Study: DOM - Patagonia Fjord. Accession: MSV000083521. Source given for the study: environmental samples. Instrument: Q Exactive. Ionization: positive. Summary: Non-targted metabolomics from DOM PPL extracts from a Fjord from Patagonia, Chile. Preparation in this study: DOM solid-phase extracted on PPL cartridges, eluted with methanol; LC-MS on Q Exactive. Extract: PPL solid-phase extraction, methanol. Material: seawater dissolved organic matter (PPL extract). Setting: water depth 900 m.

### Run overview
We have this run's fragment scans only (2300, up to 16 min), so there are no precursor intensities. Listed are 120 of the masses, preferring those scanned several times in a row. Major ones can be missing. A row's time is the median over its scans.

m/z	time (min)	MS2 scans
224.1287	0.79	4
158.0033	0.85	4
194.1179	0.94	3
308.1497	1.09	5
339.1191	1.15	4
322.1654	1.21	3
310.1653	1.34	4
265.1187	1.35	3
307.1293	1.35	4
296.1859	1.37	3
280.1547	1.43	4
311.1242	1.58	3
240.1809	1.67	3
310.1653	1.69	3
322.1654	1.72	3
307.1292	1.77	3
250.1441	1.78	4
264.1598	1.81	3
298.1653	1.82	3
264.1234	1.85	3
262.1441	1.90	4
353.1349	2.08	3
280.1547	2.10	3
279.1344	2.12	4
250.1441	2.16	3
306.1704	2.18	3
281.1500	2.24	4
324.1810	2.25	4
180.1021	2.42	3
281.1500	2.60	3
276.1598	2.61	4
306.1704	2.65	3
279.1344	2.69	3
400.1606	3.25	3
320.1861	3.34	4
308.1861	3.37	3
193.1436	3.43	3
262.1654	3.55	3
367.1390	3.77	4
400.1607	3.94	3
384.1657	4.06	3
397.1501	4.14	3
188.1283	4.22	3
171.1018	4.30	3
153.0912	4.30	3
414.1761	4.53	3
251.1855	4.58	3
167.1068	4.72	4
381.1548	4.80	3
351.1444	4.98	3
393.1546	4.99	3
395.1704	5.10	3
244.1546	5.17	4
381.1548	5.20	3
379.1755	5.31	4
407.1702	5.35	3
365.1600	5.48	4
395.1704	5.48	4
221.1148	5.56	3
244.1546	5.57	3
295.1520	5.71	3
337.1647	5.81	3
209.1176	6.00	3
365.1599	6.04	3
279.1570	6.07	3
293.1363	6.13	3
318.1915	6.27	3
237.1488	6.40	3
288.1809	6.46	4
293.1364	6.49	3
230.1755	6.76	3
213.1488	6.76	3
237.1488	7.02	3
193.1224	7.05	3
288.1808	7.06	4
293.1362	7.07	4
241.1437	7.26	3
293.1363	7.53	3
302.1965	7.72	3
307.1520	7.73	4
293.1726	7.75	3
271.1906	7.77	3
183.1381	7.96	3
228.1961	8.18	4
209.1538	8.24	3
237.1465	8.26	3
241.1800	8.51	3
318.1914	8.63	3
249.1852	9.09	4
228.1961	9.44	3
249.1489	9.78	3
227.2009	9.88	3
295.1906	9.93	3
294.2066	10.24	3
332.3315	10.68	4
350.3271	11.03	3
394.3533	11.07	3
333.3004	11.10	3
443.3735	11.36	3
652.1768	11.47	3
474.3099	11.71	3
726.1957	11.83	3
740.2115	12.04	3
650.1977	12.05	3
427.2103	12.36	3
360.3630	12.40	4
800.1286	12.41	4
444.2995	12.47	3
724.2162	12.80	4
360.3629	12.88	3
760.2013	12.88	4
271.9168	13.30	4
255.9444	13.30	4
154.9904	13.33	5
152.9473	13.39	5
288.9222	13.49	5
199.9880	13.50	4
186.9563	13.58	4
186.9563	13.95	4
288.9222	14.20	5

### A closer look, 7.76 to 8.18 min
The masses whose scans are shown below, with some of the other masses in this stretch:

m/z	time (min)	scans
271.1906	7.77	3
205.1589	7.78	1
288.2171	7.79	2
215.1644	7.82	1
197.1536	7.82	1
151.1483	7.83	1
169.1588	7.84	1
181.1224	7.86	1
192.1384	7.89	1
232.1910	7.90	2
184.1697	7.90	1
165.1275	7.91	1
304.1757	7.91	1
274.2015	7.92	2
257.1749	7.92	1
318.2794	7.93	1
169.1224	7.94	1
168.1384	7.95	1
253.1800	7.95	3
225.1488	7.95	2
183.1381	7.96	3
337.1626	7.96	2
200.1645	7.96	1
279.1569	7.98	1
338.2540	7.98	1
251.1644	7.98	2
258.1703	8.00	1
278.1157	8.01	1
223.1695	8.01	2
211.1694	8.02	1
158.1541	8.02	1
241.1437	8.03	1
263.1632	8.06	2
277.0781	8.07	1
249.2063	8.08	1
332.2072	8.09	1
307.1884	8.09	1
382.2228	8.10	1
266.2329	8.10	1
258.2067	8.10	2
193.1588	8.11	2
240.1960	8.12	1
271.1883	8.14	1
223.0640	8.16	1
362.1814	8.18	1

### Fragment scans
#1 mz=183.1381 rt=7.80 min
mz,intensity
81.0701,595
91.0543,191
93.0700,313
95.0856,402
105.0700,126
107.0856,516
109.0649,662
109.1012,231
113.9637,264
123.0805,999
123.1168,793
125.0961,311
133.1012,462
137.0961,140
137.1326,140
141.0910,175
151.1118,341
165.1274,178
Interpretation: Likely formula C11H18O2 ([M+H]+, ion C11H19O2+). (p = 0.92).
Fragment ions: 165.1274: C11H17O+ (H2O lost); 151.1118: C10H15O+ (CH4O lost); 141.0910: C8H13O2+ (C3H6 lost); 137.1326: C10H17+ (CH2O2 lost); 137.0961: C9H13O+ (C2H6O lost); 133.1012: C10H13+; 125.0961: C8H13O+ (C3H6O lost); 123.1168: C9H15+ (C2H4O2 lost); 109.1012: C8H13+ (C3H6O2 lost); 109.0649: C7H9O+ (C4H10O lost); 107.0856: C8H11+ (C3H8O2 lost); 105.0700: C8H9+; 95.0856: C7H11+ (C4H8O2 lost); 93.0700: C7H9+ (C4H10O2 lost); 91.0543: C7H7+; 81.0701: C6H9+ (C5H10O2 lost)

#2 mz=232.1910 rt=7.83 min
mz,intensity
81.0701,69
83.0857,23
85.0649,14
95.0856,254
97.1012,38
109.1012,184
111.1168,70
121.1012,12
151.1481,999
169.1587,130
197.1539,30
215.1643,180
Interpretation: Composition C12H26NO3+; not identified further. (p = 1.00).
Fragment ions: 215.1643: C12H23O3+ (NH3 lost); 169.1587: C11H21O+ (CH5NO2 lost); 151.1481: C11H19+; 111.1168: C8H15+ (C4H11NO3 lost); 109.1012: C8H13+; 95.0856: C7H11+; 81.0701: C6H9+

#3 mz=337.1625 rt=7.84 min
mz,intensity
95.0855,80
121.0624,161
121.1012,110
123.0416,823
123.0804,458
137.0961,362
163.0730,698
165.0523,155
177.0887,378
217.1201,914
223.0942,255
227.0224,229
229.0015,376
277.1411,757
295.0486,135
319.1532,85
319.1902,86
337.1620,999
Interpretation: Likely formula C16H26O6 ([M+Na]+, ion C16H26NaO6+). (p = 0.79).
Fragment ions: 337.1620: C16H26NaO6+ (precursor); 277.1411: C14H22NaO4+ (C2H4O2 lost); 223.0942: C10H16NaO4+ (C6H10O2 lost); 217.1201: C12H18NaO2+ (C4H8O4 lost); 177.0887: C9H14NaO2+ (C7H12O4 lost); 165.0523: C7H10NaO3+ (C9H16O3 lost); 163.0730: C8H12NaO2+ (C8H14O4 lost); 137.0961: C9H13O+; 123.0416: C5H8NaO2+; 121.0624: C6H10NaO+; 95.0855: C7H11+

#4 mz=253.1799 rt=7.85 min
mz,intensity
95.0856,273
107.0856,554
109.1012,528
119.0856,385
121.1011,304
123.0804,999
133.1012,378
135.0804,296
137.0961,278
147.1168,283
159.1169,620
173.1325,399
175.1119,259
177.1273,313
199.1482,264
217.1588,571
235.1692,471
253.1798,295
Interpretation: Composition C15H25O3+; not identified further. (p = 1.00).
Fragment ions: 253.1798: C15H25O3+ (precursor); 235.1692: C15H23O2+ (H2O lost); 217.1588: C15H21O+ (2 H2O lost); 199.1482: C15H19+ (3 H2O lost); 177.1273: C12H17O+ (C3H8O2 lost); 175.1119: C12H15O+; 173.1325: C13H17+; 159.1169: C12H15+; 147.1168: C11H15+ (C4H10O3 lost); 137.0961: C9H13O+ (C6H12O2 lost); 135.0804: C9H11O+ (C6H14O2 lost); 133.1012: C10H13+ (C5H12O3 lost); 119.0856: C9H11+ (C6H14O3 lost); 109.1012: C8H13+ (C7H12O3 lost); 107.0856: C8H11+ (C7H14O3 lost); 95.0856: C7H11+ (C8H14O3 lost)

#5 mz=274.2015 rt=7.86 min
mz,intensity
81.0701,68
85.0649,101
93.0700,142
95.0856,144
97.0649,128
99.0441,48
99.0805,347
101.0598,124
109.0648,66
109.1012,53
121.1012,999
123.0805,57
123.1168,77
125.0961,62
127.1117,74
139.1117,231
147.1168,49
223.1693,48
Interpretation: Composition C14H28NO4+; not identified further. (p = 0.98).
Fragment ions: 147.1168: C11H15+; 139.1117: C9H15O+ (C5H13NO3 lost); 127.1117: C8H15O+ (C6H13NO3 lost); 125.0961: C8H13O+ (C6H15NO3 lost); 123.1168: C9H15+ (C5H13NO4 lost); 109.1012: C8H13+ (C6H15NO4 lost); 109.0648: C7H9O+; 101.0598: C5H9O2+ (C9H19NO2 lost); 99.0805: C6H11O+ (C8H17NO3 lost); 99.0441: C5H7O2+ (C9H21NO2 lost); 97.0649: C6H9O+ (C8H19NO3 lost); 95.0856: C7H11+ (C7H17NO4 lost); 93.0700: C7H9+; 85.0649: C5H9O+ (C9H19NO3 lost); 81.0701: C6H9+ (C8H19NO4 lost)

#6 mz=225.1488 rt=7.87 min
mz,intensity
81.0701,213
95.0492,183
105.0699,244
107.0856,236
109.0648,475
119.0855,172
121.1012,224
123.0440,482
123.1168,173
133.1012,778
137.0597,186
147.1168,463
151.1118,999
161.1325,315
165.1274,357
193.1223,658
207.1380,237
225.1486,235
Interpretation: Likely formula C13H20O3 ([M+H]+, ion C13H21O3+). (p = 0.92).
Ranked candidates for C13H20O3 [M+H]+: 22% Methyl jasmonate, CCC=CCC1C(=O)CCC1CC(=O)OC; 78% not listed
Fragment ions: 225.1486: C13H21O3+ (precursor); 207.1380: C13H19O2+ (H2O lost); 193.1223: C12H17O2+ (CH4O lost); 165.1274: C11H17O+ (C2H4O2 lost); 161.1325: C12H17+ (CH2O2 + H2O lost); 151.1118: C10H15O+ (C3H6O2 lost); 147.1168: C11H15+ (C2H6O3 lost); 137.0597: C8H9O2+ (C5H12O lost); 133.1012: C10H13+ (C3H8O3 lost); 123.1168: C9H15+ (C4H6O3 lost); 123.0440: C7H7O2+ (C6H14O lost); 119.0855: C9H11+ (C4H10O3 lost); 109.0648: C7H9O+ (C6H12O2 lost); 107.0856: C8H11+ (C5H10O3 lost); 105.0699: C8H9+ (C5H12O3 lost); 95.0492: C6H7O+ (C7H14O2 lost); 81.0701: C6H9+ (C7H12O3 lost)

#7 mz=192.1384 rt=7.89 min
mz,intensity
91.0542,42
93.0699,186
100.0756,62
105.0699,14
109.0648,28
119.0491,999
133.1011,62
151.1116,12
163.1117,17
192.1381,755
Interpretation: Composition C12H18NO+; not identified further. (p = 1.00). Class: Benzene and substituted derivatives.
Fragment ions: 192.1381: C12H18NO+ (precursor); 133.1011: C10H13+ (C2H5NO lost); 119.0491: C8H7O+ (C4H11N lost); 100.0756: C5H10NO+ (C7H8 lost); 93.0699: C7H9+ (C5H9NO lost); 91.0542: C7H7+ (C5H11NO lost)

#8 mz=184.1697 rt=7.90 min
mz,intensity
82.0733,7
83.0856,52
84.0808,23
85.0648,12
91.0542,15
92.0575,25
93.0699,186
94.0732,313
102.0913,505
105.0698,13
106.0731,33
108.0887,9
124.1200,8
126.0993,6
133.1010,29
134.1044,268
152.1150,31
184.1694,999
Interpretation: Likely formula C11H21NO ([M+H]+, ion C11H22NO+). (p = 0.94).
Fragment ions: 184.1694: C11H22NO+ (precursor); 102.0913: C5H12NO+ (C6H10 lost); 93.0699: C7H9+; 84.0808: C5H10N+ (C6H12O lost); 83.0856: C6H11+ (C5H11NO lost)

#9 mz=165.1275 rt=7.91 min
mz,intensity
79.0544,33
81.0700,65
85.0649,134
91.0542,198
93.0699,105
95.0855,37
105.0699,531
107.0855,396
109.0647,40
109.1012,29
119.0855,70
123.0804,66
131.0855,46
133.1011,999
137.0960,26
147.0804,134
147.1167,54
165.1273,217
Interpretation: Appears at about the same time as scan 1, and together they fit one molecule, C11H18O2, as [M+H]+ there and [M+H-H2O]+ here. That would make the ion C11H17O+.
Fragment ions: 165.1273: C11H17O+ (precursor); 147.1167: C11H15+ (H2O lost); 133.1011: C10H13+ (CH4O lost); 131.0855: C10H11+; 119.0855: C9H11+ (C2H6O lost); 107.0855: C8H11+ (C3H6O lost); 105.0699: C8H9+ (C3H8O lost); 93.0699: C7H9+ (C4H8O lost); 91.0542: C7H7+ (C4H10O lost); 85.0649: C5H9O+ (C6H8 lost); 81.0700: C6H9+ (C5H8O lost)

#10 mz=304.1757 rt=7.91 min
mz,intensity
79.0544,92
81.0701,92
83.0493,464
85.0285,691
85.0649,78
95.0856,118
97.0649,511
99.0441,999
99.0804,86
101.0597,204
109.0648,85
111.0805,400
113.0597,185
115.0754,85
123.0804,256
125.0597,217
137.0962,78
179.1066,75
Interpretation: Composition C14H26NO6+; not identified further. (p = 0.99).
Fragment ions: 179.1066: C11H15O2+; 137.0962: C9H13O+ (C5H13NO5 lost); 125.0597: C7H9O2+ (C7H17NO4 lost); 115.0754: C6H11O2+ (C8H15NO4 lost); 113.0597: C6H9O2+ (C8H17NO4 lost); 111.0805: C7H11O+ (C7H15NO5 lost); 109.0648: C7H9O+ (C7H17NO5 lost); 101.0597: C5H9O2+; 99.0804: C6H11O+; 99.0441: C5H7O2+; 97.0649: C6H9O+; 95.0856: C7H11+; 85.0649: C5H9O+; 85.0285: C4H5O2+; 83.0493: C5H7O+; 81.0701: C6H9+; 79.0544: C6H7+

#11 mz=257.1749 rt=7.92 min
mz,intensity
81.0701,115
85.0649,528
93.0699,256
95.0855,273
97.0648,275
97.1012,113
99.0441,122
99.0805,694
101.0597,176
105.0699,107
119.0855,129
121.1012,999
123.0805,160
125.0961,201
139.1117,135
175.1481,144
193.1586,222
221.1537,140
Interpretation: Likely formula C14H24O4 ([M+H]+, ion C14H25O4+). (p = 0.92).
Fragment ions: 221.1537: C14H21O2+ (2 H2O lost); 193.1586: C13H21O+ (CH2O2 + H2O lost); 175.1481: C13H19+; 139.1117: C9H15O+ (C5H10O3 lost); 125.0961: C8H13O+ (C6H12O3 lost); 119.0855: C9H11+; 105.0699: C8H9+; 101.0597: C5H9O2+ (C9H16O2 lost); 99.0805: C6H11O+ (C8H14O3 lost); 99.0441: C5H7O2+ (C9H18O2 lost); 97.1012: C7H13+ (C7H12O4 lost); 97.0648: C6H9O+ (C8H16O3 lost); 95.0855: C7H11+ (C7H14O4 lost); 93.0699: C7H9+ (C7H16O4 lost); 85.0649: C5H9O+ (C9H16O3 lost); 81.0701: C6H9+ (C8H16O4 lost)

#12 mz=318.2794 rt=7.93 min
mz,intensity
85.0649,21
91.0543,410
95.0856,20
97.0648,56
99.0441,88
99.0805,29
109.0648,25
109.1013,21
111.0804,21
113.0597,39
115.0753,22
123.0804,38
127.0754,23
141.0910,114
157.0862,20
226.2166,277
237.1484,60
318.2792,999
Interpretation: Ion formula probably C21H36NO+. A better scan would help confirm this. (p = 0.83).
Fragment ions: 318.2792: C21H36NO+ (precursor); 226.2166: C14H28NO+ (C7H8 lost); 111.0804: C7H11O+; 109.1013: C8H13+; 109.0648: C7H9O+; 99.0805: C6H11O+; 97.0648: C6H9O+; 95.0856: C7H11+; 91.0543: C7H7+; 85.0649: C5H9O+

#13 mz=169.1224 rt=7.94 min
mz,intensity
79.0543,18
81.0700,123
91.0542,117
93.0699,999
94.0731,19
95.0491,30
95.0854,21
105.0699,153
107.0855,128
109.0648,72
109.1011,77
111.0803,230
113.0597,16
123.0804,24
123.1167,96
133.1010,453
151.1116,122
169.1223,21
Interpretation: Likely formula C10H16O2 ([M+H]+, ion C10H17O2+). (p = 0.85).
Fragment ions: 169.1223: C10H17O2+ (precursor); 151.1116: C10H15O+ (H2O lost); 133.1010: C10H13+ (2 H2O lost); 123.1167: C9H15+ (CH2O2 lost); 111.0803: C7H11O+ (C3H6O lost); 109.1011: C8H13+ (C2H4O2 lost); 109.0648: C7H9O+ (C3H8O lost); 107.0855: C8H11+ (C2H6O2 lost); 105.0699: C8H9+; 93.0699: C7H9+ (C3H8O2 lost); 91.0542: C7H7+; 81.0700: C6H9+ (C4H8O2 lost)

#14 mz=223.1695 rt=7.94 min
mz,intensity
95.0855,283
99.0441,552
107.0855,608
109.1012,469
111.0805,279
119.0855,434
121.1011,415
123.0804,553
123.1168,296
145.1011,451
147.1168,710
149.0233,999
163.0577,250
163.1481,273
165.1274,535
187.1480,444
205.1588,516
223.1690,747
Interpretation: Composition C14H23O2+; not identified further. (p = 1.00).
Fragment ions: 223.1690: C14H23O2+ (precursor); 205.1588: C14H21O+ (H2O lost); 187.1480: C14H19+ (2 H2O lost); 165.1274: C11H17O+ (C3H6O lost); 163.1481: C12H19+ (C2H4O2 lost); 147.1168: C11H15+ (C3H8O2 lost); 145.1011: C11H13+; 123.1168: C9H15+ (C5H8O2 lost); 119.0855: C9H11+ (C5H12O2 lost); 111.0805: C7H11O+ (C7H12O lost); 109.1012: C8H13+ (C6H10O2 lost); 107.0855: C8H11+ (C6H12O2 lost); 99.0441: C5H7O2+ (C9H16 lost); 95.0855: C7H11+ (C7H12O2 lost)

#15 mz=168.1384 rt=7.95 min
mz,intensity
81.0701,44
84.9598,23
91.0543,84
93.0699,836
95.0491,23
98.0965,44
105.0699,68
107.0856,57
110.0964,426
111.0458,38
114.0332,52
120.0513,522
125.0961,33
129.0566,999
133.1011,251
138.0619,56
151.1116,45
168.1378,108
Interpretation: Likely formula C10H17NO ([M+H]+, ion C10H18NO+).

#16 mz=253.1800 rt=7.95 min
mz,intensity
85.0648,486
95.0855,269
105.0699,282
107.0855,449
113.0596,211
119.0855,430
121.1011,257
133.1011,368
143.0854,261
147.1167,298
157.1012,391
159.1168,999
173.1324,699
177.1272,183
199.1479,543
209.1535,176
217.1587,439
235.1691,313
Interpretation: Composition C15H25O3+; not identified further. (p = 1.00).
Fragment ions: 235.1691: C15H23O2+ (H2O lost); 217.1587: C15H21O+ (2 H2O lost); 209.1535: C13H21O2+ (C2H4O lost); 199.1479: C15H19+ (3 H2O lost); 177.1272: C12H17O+ (C3H8O2 lost); 173.1324: C13H17+; 159.1168: C12H15+; 157.1012: C12H13+; 147.1167: C11H15+ (C4H10O3 lost); 133.1011: C10H13+ (C5H12O3 lost); 119.0855: C9H11+ (C6H14O3 lost); 113.0596: C6H9O2+ (C9H16O lost); 107.0855: C8H11+ (C7H14O3 lost); 105.0699: C8H9+ (C7H16O3 lost); 95.0855: C7H11+ (C8H14O3 lost); 85.0648: C5H9O+ (C10H16O2 lost)

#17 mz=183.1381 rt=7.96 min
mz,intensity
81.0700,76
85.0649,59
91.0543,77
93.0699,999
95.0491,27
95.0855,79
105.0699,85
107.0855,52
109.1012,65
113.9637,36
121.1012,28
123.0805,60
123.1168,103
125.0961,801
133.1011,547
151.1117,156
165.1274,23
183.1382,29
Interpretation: Composition C11H19O2+; not identified further. (p = 1.00).
Fragment ions: 183.1382: C11H19O2+ (precursor); 151.1117: C10H15O+ (CH4O lost); 133.1011: C10H13+; 125.0961: C8H13O+ (C3H6O lost); 123.1168: C9H15+ (C2H4O2 lost); 109.1012: C8H13+ (C3H6O2 lost); 107.0855: C8H11+ (C3H8O2 lost); 105.0699: C8H9+; 95.0855: C7H11+ (C4H8O2 lost); 93.0699: C7H9+ (C4H10O2 lost); 91.0543: C7H7+; 85.0649: C5H9O+ (C6H10O lost); 81.0700: C6H9+ (C5H10O2 lost)

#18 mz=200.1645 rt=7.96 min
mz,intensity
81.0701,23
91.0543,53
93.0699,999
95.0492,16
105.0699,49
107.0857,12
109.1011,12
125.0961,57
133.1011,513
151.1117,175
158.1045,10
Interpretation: Appears at about the same time as scan 1, and the two masses fit one molecule, C11H18O2, as [M+H]+ there and [M+NH4]+ here. The ion is then C11H22NO2+.
Fragment ions: 151.1117: C10H15O+; 133.1011: C10H13+; 125.0961: C8H13O+ (C3H9NO lost); 105.0699: C8H9+; 93.0699: C7H9+; 91.0543: C7H7+

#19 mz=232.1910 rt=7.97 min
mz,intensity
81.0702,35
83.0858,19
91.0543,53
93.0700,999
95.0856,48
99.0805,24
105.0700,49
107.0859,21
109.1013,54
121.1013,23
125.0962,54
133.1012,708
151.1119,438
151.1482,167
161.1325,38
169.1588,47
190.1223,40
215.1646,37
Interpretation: Composition C12H26NO3+; not identified further. (p = 0.98).
Fragment ions: 169.1588: C11H21O+ (CH5NO2 lost); 151.1482: C11H19+; 151.1119: C10H15O+; 133.1012: C10H13+; 125.0962: C8H13O+; 109.1013: C8H13+; 105.0700: C8H9+; 95.0856: C7H11+; 93.0700: C7H9+; 91.0543: C7H7+

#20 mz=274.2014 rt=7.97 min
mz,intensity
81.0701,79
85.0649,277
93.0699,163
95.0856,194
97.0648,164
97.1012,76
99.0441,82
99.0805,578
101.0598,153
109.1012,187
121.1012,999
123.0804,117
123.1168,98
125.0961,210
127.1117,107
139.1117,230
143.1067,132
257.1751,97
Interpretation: Appears at about the same time as scan 11, and together they fit one molecule, C14H24O4, as [M+H]+ there and [M+NH4]+ here. The ion is then C14H28NO4+.
Fragment ions: 257.1751: C14H25O4+ (NH3 lost); 143.1067: C8H15O2+ (C6H13NO2 lost); 139.1117: C9H15O+ (C5H13NO3 lost); 127.1117: C8H15O+ (C6H13NO3 lost); 125.0961: C8H13O+ (C6H15NO3 lost); 123.1168: C9H15+ (C5H13NO4 lost); 109.1012: C8H13+ (C6H15NO4 lost); 101.0598: C5H9O2+ (C9H19NO2 lost); 99.0805: C6H11O+ (C8H17NO3 lost); 99.0441: C5H7O2+ (C9H21NO2 lost); 97.1012: C7H13+ (C7H15NO4 lost); 97.0648: C6H9O+ (C8H19NO3 lost); 95.0856: C7H11+ (C7H17NO4 lost); 93.0699: C7H9+; 85.0649: C5H9O+ (C9H19NO3 lost); 81.0701: C6H9+ (C8H19NO4 lost)

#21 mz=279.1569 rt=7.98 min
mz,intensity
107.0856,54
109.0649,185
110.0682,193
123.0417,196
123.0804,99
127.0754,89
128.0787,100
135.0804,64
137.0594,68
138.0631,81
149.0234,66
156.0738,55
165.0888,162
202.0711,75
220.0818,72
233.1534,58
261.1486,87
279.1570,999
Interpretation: Comes out with scan 11, and the two masses fit one molecule, C14H24O4, as [M+H]+ there and [M+Na]+ here. That would make the ion C14H24NaO4+.
Fragment ions: 279.1570: C14H24NaO4+ (precursor); 165.0888: C8H14NaO2+ (C6H10O2 lost); 137.0594: C8H9O2+; 135.0804: C9H11O+; 127.0754: C7H11O2+ (C7H13NaO2 lost); 123.0417: C5H8NaO2+ (C9H16O2 lost); 109.0649: C7H9O+ (C7H15NaO3 lost); 107.0856: C8H11+ (C6H13NaO4 lost)

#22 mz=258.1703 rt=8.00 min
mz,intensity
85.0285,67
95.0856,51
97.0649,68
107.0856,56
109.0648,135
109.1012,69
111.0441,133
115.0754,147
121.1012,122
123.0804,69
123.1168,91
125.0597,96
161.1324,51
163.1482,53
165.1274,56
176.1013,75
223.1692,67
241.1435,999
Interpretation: Ion formula probably C13H24NO4+. (p = 0.89).
Fragment ions: 241.1435: C13H21O4+ (NH3 lost); 165.1274: C11H17O+ (C2H7NO3 lost); 163.1482: C12H19+ (CH5NO4 lost); 161.1324: C12H17+; 125.0597: C7H9O2+ (C6H15NO2 lost); 123.1168: C9H15+ (C4H9NO4 lost); 115.0754: C6H11O2+ (C7H13NO2 lost); 111.0441: C6H7O2+ (C7H17NO2 lost); 109.1012: C8H13+ (C5H11NO4 lost); 109.0648: C7H9O+ (C6H15NO3 lost); 107.0856: C8H11+ (C5H13NO4 lost); 97.0649: C6H9O+ (C7H15NO3 lost); 95.0856: C7H11+ (C6H13NO4 lost); 85.0285: C4H5O2+ (C9H19NO2 lost)

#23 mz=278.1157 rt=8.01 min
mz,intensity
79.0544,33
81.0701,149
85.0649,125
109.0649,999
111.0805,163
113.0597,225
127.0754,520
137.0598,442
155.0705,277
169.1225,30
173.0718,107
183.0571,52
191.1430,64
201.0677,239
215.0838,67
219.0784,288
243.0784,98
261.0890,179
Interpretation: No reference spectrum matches. Candidate ion formulas, none certain: C11H21NO5P+ 0.54. If right, neutral C11H20NO5P, [M+H]+. Assuming C11H21NO5P+: fragments: 261.0890 C11H18O5P+, 243.0784 C11H16O4P+, 219.0784 C9H16O4P+, 215.0838 C10H16O3P+, 201.0677 C9H14O3P+, 137.0598 C8H9O2+, 127.0754 C7H11O2+, 113.0597 C6H9O2+, 111.0805 C7H11O+, 109.0649 C7H9O+, 85.0649 C5H9O+, 81.0701 C6H9+. Losses from the precursor: NH3 to 261.0890.

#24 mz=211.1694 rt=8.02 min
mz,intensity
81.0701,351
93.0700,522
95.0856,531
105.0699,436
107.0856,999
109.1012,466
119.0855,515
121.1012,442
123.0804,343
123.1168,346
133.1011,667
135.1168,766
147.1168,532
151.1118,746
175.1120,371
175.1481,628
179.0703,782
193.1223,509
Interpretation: Likely formula C13H22O2 ([M+H]+, ion C13H23O2+). (p = 0.80).
Fragment ions: 175.1481: C13H19+ (2 H2O lost); 151.1118: C10H15O+ (C3H8O lost); 147.1168: C11H15+; 135.1168: C10H15+ (C3H8O2 lost); 133.1011: C10H13+; 123.1168: C9H15+ (C4H8O2 lost); 109.1012: C8H13+ (C5H10O2 lost); 107.0856: C8H11+ (C5H12O2 lost); 105.0699: C8H9+; 95.0856: C7H11+ (C6H12O2 lost); 93.0700: C7H9+ (C6H14O2 lost); 81.0701: C6H9+ (C7H14O2 lost)

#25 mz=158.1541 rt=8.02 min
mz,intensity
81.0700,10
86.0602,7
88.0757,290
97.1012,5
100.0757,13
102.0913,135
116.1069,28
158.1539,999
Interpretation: Likely formula C9H19NO ([M+H]+, ion C9H20NO+). (p = 1.00).
Fragment ions: 158.1539: C9H20NO+ (precursor); 116.1069: C6H14NO+ (C3H6 lost); 102.0913: C5H12NO+ (C4H8 lost); 100.0757: C5H10NO+ (C4H10 lost); 88.0757: C4H10NO+ (C5H10 lost)

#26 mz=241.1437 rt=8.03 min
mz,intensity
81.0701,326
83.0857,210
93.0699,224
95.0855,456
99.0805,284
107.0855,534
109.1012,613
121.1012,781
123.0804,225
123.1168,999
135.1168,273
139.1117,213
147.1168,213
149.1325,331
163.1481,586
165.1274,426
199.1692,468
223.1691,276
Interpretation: Composition C13H21O4+; not identified further. (p = 0.97).
Fragment ions: 165.1274: C11H17O+ (C2H4O3 lost); 163.1481: C12H19+ (CH2O4 lost); 149.1325: C11H17+ (C2H4O4 lost); 147.1168: C11H15+ (C2H6O4 lost); 139.1117: C9H15O+ (C4H6O3 lost); 135.1168: C10H15+ (C3H6O4 lost); 123.1168: C9H15+ (C4H6O4 lost); 109.1012: C8H13+ (C5H8O4 lost); 107.0855: C8H11+ (C5H10O4 lost); 99.0805: C6H11O+ (C7H10O3 lost); 95.0855: C7H11+ (C6H10O4 lost); 93.0699: C7H9+ (C6H12O4 lost); 83.0857: C6H11+ (C7H10O4 lost); 81.0701: C6H9+ (C7H12O4 lost)

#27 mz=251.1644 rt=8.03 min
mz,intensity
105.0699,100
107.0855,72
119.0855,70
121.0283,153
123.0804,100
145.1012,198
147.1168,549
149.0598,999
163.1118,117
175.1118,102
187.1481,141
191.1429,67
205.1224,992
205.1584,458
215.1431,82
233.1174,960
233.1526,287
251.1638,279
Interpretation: Likely formula C15H22O3 ([M+H]+, ion C15H23O3+). (p = 0.94).
Fragment ions: 251.1638: C15H23O3+ (precursor); 215.1431: C15H19O+ (2 H2O lost); 205.1584: C14H21O+ (CH2O2 lost); 205.1224: C13H17O2+ (C2H6O lost); 191.1429: C13H19O+ (C2H4O2 lost); 187.1481: C14H19+ (CH2O2 + H2O lost); 175.1118: C12H15O+ (C3H8O2 lost); 163.1118: C11H15O+ (C4H8O2 lost); 149.0598: C9H9O2+ (C6H14O lost); 147.1168: C11H15+ (C4H8O3 lost); 145.1012: C11H13+ (C4H10O3 lost); 121.0283: C7H5O2+ (C8H18O lost); 119.0855: C9H11+ (C6H12O3 lost); 107.0855: C8H11+ (C7H12O3 lost); 105.0699: C8H9+ (C7H14O3 lost)

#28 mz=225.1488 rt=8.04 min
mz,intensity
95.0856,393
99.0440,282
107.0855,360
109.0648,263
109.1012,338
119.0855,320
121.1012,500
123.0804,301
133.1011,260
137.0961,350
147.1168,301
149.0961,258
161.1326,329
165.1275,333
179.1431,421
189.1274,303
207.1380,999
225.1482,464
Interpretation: Likely formula C13H20O3 ([M+H]+, ion C13H21O3+). (p = 0.79).
Fragment ions: 225.1482: C13H21O3+ (precursor); 207.1380: C13H19O2+ (H2O lost); 189.1274: C13H17O+ (2 H2O lost); 179.1431: C12H19O+ (CH2O2 lost); 165.1275: C11H17O+ (C2H4O2 lost); 161.1326: C12H17+ (CH2O2 + H2O lost); 149.0961: C10H13O+ (C3H8O2 lost); 147.1168: C11H15+ (C2H6O3 lost); 137.0961: C9H13O+ (C4H8O2 lost); 133.1011: C10H13+ (C3H8O3 lost); 119.0855: C9H11+ (C4H10O3 lost); 109.1012: C8H13+ (C5H8O3 lost); 109.0648: C7H9O+ (C6H12O2 lost); 107.0855: C8H11+ (C5H10O3 lost); 99.0440: C5H7O2+ (C8H14O lost); 95.0856: C7H11+ (C6H10O3 lost)

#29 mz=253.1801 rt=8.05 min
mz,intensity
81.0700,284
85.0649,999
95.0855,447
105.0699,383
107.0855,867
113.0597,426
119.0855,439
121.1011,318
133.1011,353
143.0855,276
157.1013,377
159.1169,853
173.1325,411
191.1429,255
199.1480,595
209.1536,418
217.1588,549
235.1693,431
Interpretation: Composition C15H25O3+; not identified further. (p = 1.00).
Fragment ions: 235.1693: C15H23O2+ (H2O lost); 217.1588: C15H21O+ (2 H2O lost); 209.1536: C13H21O2+ (C2H4O lost); 199.1480: C15H19+ (3 H2O lost); 191.1429: C13H19O+ (C2H6O2 lost); 173.1325: C13H17+; 159.1169: C12H15+; 157.1013: C12H13+; 133.1011: C10H13+ (C5H12O3 lost); 119.0855: C9H11+ (C6H14O3 lost); 113.0597: C6H9O2+ (C9H16O lost); 107.0855: C8H11+ (C7H14O3 lost); 105.0699: C8H9+ (C7H16O3 lost); 95.0855: C7H11+ (C8H14O3 lost); 85.0649: C5H9O+ (C10H16O2 lost); 81.0700: C6H9+ (C9H16O3 lost)

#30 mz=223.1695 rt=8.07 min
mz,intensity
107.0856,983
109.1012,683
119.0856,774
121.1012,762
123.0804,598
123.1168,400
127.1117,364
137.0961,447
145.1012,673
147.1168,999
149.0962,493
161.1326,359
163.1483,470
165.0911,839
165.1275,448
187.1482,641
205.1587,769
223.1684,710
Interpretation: Composition C14H23O2+; not identified further. (p = 1.00).
Fragment ions: 223.1684: C14H23O2+ (precursor); 205.1587: C14H21O+ (H2O lost); 187.1482: C14H19+ (2 H2O lost); 165.1275: C11H17O+ (C3H6O lost); 165.0911: C10H13O2+ (C4H10 lost); 163.1483: C12H19+ (C2H4O2 lost); 161.1326: C12H17+ (C2H6O2 lost); 149.0962: C10H13O+ (C4H10O lost); 147.1168: C11H15+ (C3H8O2 lost); 145.1012: C11H13+; 137.0961: C9H13O+ (C5H10O lost); 127.1117: C8H15O+ (C6H8O lost); 123.1168: C9H15+ (C5H8O2 lost); 119.0856: C9H11+ (C5H12O2 lost); 109.1012: C8H13+ (C6H10O2 lost); 107.0856: C8H11+ (C6H12O2 lost)

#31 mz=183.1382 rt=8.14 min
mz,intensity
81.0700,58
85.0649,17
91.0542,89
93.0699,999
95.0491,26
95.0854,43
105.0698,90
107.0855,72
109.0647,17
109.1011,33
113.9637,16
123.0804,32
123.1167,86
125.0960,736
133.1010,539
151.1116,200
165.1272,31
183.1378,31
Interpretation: Composition C11H19O2+; not identified further. (p = 1.00).
Fragment ions: 183.1378: C11H19O2+ (precursor); 151.1116: C10H15O+ (CH4O lost); 133.1010: C10H13+; 125.0960: C8H13O+ (C3H6O lost); 123.1167: C9H15+ (C2H4O2 lost); 107.0855: C8H11+ (C3H8O2 lost); 105.0698: C8H9+; 95.0854: C7H11+ (C4H8O2 lost); 93.0699: C7H9+ (C4H10O2 lost); 91.0542: C7H7+; 81.0700: C6H9+ (C5H10O2 lost)

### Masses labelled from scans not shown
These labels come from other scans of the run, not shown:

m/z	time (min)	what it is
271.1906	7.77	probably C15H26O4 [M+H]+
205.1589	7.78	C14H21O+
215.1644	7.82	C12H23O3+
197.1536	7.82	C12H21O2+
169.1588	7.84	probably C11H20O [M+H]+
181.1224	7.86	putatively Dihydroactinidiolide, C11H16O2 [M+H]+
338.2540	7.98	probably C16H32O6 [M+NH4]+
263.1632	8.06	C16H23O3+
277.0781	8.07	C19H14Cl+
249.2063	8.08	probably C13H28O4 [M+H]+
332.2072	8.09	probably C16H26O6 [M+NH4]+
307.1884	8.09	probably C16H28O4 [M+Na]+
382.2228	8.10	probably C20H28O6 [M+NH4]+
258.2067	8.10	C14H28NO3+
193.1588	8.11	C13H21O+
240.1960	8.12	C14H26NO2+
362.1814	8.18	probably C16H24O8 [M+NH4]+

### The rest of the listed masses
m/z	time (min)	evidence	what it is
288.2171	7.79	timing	probably [M+NH4]+ of the molecule that gives 271.1906 (C15H26O4)
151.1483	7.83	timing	probably [M+H-H2O]+ of the molecule that gives 169.1588 (C11H20O)
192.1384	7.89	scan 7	C12H18NO+
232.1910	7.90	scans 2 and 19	C12H26NO3+
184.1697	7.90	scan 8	probably C11H21NO [M+H]+
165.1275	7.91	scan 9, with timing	probably [M+H-H2O]+ of the molecule that gives 183.1381 (C11H18O2)
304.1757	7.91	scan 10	C14H26NO6+
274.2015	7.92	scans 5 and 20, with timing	probably [M+NH4]+ of the molecule that gives 257.1749 (C14H24O4)
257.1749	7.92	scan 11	probably C14H24O4 [M+H]+
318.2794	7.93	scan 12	tentatively C21H36NO+
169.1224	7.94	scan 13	probably C10H16O2 [M+H]+
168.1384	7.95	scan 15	probably C10H17NO [M+H]+
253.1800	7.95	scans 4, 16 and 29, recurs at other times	C15H25O3+ (perhaps background, or a peak's tail)
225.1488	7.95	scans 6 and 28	probably C13H20O3 [M+H]+
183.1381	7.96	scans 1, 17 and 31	probably C11H18O2 [M+H]+
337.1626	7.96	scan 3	probably C16H26O6 [M+Na]+
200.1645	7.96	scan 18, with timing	probably [M+NH4]+ of the molecule that gives 183.1381 (C11H18O2)
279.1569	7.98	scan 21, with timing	probably [M+Na]+ of the molecule that gives 257.1749 (C14H24O4)
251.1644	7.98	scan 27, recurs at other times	probably C15H22O3 [M+H]+ (perhaps background, or a peak's tail)
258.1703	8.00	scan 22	tentatively C13H24NO4+
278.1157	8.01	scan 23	unknown
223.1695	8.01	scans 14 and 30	C14H23O2+
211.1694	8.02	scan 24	probably C13H22O2 [M+H]+
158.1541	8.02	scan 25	probably C9H19NO [M+H]+
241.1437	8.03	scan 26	C13H21O4+
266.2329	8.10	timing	probably [M+NH4]+ of the molecule that gives 249.2063 (C13H28O4)
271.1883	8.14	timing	probably [M+Na]+ of the molecule that gives 249.2063 (C13H28O4)
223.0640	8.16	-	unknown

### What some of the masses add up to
- At 7.77 min, 2 masses probably come from one molecule, C15H26O4: 271.1906 [M+H]+ and 288.2171 [M+NH4]+.
- At 7.84 min, 2 masses probably come from one molecule, C11H20O: 169.1588 [M+H]+ and 151.1483 [M+H-H2O]+.
- At 7.92 min, 3 masses probably come from one molecule, C14H24O4: 257.1749 [M+H]+, 279.1569 [M+Na]+ and 274.2015 [M+NH4]+.
- At 7.96 min, 3 masses probably come from one molecule, C11H18O2: 183.1381 [M+H]+, 200.1645 [M+NH4]+ and 165.1275 [M+H-H2O]+.
- At 8.08 min, 3 masses probably come from one molecule, C13H28O4: 249.2063 [M+H]+, 271.1883 [M+Na]+ and 266.2329 [M+NH4]+.